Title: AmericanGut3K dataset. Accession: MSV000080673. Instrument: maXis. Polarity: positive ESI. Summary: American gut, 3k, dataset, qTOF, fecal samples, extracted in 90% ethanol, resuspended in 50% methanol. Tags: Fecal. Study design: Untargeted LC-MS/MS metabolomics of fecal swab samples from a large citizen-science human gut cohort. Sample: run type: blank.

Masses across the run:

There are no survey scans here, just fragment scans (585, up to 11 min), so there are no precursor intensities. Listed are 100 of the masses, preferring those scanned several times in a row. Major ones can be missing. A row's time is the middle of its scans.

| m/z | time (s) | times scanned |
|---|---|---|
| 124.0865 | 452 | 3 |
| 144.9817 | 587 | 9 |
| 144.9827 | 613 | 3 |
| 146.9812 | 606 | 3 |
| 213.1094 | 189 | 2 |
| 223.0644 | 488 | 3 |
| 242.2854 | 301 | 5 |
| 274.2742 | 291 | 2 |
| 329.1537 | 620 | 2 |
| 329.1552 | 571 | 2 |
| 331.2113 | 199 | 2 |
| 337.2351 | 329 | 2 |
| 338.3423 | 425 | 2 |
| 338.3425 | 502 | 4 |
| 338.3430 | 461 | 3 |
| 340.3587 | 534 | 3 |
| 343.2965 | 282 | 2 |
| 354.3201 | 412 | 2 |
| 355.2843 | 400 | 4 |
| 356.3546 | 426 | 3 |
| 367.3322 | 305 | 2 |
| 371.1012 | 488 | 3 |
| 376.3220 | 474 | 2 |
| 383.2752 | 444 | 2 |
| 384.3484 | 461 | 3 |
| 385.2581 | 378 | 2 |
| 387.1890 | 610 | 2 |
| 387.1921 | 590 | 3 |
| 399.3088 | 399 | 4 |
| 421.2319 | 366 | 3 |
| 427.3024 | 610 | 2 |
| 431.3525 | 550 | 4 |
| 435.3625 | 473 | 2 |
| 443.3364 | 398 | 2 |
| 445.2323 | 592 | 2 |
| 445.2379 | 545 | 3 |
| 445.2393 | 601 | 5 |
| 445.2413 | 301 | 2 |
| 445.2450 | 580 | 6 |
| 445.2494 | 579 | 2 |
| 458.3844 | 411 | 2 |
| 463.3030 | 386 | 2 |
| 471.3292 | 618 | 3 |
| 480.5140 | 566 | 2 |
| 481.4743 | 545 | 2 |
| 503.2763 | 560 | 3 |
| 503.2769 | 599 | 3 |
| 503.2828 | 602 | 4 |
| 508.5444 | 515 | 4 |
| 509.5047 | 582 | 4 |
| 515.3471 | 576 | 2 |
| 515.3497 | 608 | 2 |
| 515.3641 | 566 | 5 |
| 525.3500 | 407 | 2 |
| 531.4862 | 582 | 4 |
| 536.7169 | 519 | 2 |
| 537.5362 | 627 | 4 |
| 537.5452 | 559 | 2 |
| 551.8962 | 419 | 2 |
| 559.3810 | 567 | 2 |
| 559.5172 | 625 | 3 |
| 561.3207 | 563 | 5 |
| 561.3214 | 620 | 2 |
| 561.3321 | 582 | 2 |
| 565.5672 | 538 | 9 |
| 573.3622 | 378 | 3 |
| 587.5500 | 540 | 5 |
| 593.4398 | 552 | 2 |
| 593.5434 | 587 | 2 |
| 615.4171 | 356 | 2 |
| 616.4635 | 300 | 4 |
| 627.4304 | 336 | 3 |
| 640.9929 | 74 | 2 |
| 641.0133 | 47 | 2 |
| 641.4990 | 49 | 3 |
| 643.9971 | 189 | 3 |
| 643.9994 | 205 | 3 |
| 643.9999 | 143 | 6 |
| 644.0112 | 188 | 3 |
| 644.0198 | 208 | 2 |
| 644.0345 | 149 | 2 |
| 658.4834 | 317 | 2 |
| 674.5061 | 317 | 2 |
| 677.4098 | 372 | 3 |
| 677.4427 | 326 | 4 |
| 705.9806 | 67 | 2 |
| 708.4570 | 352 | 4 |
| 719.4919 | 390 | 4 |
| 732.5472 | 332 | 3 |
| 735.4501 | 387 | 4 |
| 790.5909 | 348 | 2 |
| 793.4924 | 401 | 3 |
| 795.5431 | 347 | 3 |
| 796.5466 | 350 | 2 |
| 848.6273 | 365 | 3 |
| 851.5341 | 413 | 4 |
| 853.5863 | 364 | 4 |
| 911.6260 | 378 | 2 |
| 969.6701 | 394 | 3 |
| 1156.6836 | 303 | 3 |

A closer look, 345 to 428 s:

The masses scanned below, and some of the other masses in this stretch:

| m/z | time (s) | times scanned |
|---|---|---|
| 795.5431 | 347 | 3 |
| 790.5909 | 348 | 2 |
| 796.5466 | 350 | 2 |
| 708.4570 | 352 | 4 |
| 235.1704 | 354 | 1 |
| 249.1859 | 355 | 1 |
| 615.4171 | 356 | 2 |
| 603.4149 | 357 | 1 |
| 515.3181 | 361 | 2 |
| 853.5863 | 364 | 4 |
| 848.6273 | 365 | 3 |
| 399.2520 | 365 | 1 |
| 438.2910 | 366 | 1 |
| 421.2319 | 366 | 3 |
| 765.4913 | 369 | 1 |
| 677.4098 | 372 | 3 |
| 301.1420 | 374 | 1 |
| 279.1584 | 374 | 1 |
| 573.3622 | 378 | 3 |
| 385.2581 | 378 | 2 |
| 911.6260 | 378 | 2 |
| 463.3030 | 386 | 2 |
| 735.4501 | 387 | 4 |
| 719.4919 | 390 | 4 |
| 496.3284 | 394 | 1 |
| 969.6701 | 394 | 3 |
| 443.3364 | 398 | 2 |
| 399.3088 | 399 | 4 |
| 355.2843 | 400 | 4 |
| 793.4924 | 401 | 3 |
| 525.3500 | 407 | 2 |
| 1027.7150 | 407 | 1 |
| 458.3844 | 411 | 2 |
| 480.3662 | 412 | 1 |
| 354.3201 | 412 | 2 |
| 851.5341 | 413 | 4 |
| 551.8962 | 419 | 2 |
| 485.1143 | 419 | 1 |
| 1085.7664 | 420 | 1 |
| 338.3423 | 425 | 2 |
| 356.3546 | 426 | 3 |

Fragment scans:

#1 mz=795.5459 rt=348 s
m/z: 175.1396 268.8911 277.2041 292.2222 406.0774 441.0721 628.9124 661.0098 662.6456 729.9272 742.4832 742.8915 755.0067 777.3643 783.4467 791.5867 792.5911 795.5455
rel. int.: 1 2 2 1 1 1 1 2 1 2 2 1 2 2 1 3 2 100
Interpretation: Ion formula probably C39H80NaO14+. This ion alone may not settle the call.

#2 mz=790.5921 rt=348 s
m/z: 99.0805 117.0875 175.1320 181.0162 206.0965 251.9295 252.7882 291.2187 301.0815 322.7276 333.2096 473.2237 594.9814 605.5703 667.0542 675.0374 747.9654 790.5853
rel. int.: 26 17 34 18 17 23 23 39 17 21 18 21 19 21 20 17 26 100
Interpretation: Ion formula probably C39H84NO14+. This scan alone may not settle the call.

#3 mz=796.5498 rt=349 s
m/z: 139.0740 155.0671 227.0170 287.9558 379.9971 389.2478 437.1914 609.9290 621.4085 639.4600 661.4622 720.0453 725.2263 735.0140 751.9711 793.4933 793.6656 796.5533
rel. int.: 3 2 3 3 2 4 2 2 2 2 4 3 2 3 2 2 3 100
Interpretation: Ion formula probably C42H80NNaO9P+. This ion alone may not settle the call.

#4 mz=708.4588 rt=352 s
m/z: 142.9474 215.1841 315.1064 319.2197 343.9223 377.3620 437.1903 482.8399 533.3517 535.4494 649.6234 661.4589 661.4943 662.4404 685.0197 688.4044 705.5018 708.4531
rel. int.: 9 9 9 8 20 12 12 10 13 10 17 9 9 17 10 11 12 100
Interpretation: Ion formula probably C39H67NO8P+.

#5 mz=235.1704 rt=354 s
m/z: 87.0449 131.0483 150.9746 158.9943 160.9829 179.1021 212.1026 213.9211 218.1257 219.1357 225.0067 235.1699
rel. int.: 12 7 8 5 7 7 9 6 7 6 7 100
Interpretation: The ion is C15H23O2+. This scan alone may not settle the call.

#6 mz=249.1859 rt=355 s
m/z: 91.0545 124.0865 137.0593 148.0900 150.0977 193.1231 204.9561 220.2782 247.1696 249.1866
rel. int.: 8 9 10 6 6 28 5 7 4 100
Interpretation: Precursor loses C4H8 to 193.1231. Small ions: 91.0545 C7H7+.

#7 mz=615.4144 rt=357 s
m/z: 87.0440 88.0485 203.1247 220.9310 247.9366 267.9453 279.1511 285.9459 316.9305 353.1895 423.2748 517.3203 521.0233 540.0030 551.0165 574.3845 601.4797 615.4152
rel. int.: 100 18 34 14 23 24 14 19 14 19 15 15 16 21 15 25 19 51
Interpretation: Small ions: 87.0440 C4H7O2+.

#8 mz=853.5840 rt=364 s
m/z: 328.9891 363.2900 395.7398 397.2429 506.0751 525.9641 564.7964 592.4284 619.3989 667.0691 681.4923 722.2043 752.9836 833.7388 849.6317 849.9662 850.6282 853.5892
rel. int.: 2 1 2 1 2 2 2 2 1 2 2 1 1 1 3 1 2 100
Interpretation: Ion formula probably C42H86NaO15+. This ion alone may not settle the call.

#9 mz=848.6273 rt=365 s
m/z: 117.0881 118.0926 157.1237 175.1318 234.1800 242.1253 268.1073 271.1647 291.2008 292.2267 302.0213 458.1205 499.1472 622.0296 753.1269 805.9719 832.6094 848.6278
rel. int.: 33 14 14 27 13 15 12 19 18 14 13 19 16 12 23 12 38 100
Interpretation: Ion formula probably C42H90NO15+. This scan alone may not settle the call.

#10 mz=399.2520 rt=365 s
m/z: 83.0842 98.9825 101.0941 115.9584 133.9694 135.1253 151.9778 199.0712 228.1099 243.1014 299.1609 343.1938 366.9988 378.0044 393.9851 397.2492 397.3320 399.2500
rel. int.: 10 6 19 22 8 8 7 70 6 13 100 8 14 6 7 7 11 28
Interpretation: [M+H]+ of C18H39O7P; best candidate, uncertain: Tri(butoxyethyl)phosphate, CCCCOCCOP(=O)(OCCOCCCC)OCCOCCCC.

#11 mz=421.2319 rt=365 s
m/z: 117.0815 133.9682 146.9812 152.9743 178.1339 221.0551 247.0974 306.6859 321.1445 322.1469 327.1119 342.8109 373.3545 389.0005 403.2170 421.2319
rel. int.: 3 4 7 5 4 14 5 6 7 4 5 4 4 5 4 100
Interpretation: Elutes with scan 10, and the two masses fit one molecule, C18H39O7P, as [M+H]+ there and [M+Na]+ here. [M+Na]+ of C18H39O7P, probably Tri(butoxyethyl)phosphate, CCCCOCCOP(=O)(OCCOCCCC)OCCOCCCC.

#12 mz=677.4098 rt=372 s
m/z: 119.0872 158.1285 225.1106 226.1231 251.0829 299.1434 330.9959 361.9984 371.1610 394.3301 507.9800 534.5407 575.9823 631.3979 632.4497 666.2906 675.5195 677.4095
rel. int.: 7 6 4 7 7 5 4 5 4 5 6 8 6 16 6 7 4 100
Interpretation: Ion formula probably C34H61O13+. This scan alone may not settle the call.

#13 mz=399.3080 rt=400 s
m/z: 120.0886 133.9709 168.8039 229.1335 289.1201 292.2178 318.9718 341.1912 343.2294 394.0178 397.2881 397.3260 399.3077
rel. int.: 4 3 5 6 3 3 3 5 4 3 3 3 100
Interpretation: Ion formula probably C21H44NaO5+. This ion alone may not settle the call.

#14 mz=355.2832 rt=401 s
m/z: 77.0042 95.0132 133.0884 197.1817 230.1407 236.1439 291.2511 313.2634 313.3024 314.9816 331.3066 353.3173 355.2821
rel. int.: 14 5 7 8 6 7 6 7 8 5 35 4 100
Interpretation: Ion formula probably C21H39O4+. This scan alone may not settle the call.

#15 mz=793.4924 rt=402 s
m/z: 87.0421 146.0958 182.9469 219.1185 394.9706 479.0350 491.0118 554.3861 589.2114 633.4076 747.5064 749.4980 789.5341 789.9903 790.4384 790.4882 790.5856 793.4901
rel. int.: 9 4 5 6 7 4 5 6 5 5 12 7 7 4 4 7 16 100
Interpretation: The ion is C38H74NaO15+. This ion alone may not settle the call.

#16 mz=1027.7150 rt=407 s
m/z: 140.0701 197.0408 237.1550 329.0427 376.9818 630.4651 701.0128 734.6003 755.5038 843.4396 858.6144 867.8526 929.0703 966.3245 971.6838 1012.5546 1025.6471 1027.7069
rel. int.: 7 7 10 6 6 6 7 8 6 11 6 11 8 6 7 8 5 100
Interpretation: Ion formula probably C51H104NaO18+. This ion alone may not settle the call.

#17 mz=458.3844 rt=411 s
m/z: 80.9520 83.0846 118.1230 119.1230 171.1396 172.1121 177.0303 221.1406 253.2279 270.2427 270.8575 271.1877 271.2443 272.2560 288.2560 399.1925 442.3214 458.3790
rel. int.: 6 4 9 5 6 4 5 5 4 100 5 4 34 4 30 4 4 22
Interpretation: Ion formula probably C26H52NO5+. This scan alone may not settle the call.
Fragment ions:
83.0846 = C6H11+
118.1230 = C6H16NO+
270.2427 = C16H32NO2+
272.2560 = C16H34NO2+
458.3790 = C26H52NO5+ (precursor)

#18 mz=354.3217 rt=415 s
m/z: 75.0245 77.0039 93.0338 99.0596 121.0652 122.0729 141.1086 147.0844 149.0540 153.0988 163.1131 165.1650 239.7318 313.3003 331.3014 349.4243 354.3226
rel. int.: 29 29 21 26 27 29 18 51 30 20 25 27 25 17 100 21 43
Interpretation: Small ions: 121.0652 C8H9O+, 93.0338 C6H5O+.

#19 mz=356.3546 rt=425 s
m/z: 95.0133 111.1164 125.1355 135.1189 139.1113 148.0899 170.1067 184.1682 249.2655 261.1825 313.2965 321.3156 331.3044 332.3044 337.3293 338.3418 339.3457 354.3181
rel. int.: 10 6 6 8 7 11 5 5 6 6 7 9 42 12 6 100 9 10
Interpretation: Likely formula C22H45NO2 ([M+H]+, ion C22H46NO2+). This scan alone may not settle the call.
Fragment ions:
111.1164 = C8H15+
139.1113 = C9H15O+
184.1682 = C11H22NO+
321.3156 = C22H41O+ (loss of H2O + NH3)
338.3418 = C22H44NO+ (loss of H2O)

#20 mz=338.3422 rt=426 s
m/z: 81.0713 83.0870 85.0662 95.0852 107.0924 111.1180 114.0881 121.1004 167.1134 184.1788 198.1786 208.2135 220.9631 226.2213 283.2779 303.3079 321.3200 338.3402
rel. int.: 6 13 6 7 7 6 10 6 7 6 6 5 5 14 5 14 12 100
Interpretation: Ion formula probably C22H44NO+.

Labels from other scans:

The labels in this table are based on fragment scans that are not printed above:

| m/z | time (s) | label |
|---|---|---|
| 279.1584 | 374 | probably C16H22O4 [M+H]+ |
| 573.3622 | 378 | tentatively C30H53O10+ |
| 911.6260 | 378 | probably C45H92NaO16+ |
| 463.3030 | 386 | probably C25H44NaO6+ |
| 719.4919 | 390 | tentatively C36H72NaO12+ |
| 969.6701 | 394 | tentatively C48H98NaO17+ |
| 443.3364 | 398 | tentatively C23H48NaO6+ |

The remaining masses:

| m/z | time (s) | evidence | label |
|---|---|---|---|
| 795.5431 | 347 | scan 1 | tentatively C39H80NaO14+ |
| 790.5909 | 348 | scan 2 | tentatively C39H84NO14+ |
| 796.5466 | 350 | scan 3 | tentatively C42H80NNaO9P+ |
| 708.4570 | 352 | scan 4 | tentatively C39H67NO8P+ |
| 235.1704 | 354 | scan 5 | probably C15H23O2+ |
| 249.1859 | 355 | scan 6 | no label |
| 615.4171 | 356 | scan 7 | no label |
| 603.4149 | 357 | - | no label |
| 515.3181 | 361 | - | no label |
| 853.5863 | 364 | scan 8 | tentatively C42H86NaO15+ |
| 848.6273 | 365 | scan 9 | tentatively C42H90NO15+ |
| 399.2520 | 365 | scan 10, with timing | probably [M+H]+ of the molecule that gives 421.2319 (likely Tri(butoxyethyl)phosphate), usually a lab contaminant |
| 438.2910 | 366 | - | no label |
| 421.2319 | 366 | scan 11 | likely Tri(butoxyethyl)phosphate, C18H39O7P [M+Na]+, usually a lab contaminant |
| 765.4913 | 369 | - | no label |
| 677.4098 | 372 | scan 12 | tentatively C34H61O13+ |
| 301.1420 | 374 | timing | probably [M+Na]+ of the molecule that gives 279.1584 (C16H22O4) |
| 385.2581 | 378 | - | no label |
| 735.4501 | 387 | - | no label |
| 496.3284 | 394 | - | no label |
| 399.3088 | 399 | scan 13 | tentatively C21H44NaO5+ |
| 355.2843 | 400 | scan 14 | tentatively C21H39O4+ |
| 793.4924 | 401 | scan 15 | probably C38H74NaO15+ |
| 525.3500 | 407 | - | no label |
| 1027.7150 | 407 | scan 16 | tentatively C51H104NaO18+ |
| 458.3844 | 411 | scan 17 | tentatively C26H52NO5+ |
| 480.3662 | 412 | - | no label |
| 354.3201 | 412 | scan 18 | no label |
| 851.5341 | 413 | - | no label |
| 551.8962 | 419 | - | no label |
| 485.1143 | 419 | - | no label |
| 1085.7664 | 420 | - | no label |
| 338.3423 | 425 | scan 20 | tentatively C22H44NO+ |
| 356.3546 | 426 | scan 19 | probably C22H45NO2 [M+H]+ |

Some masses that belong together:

- At 366 s, 2 masses probably come from one molecule, likely Tri(butoxyethyl)phosphate (C18H39O7P), usually a lab contaminant: 421.2319 [M+Na]+ and 399.2520 [M+H]+.
- At 374 s, 2 masses probably come from one molecule, C16H22O4: 279.1584 [M+H]+ and 301.1420 [M+Na]+.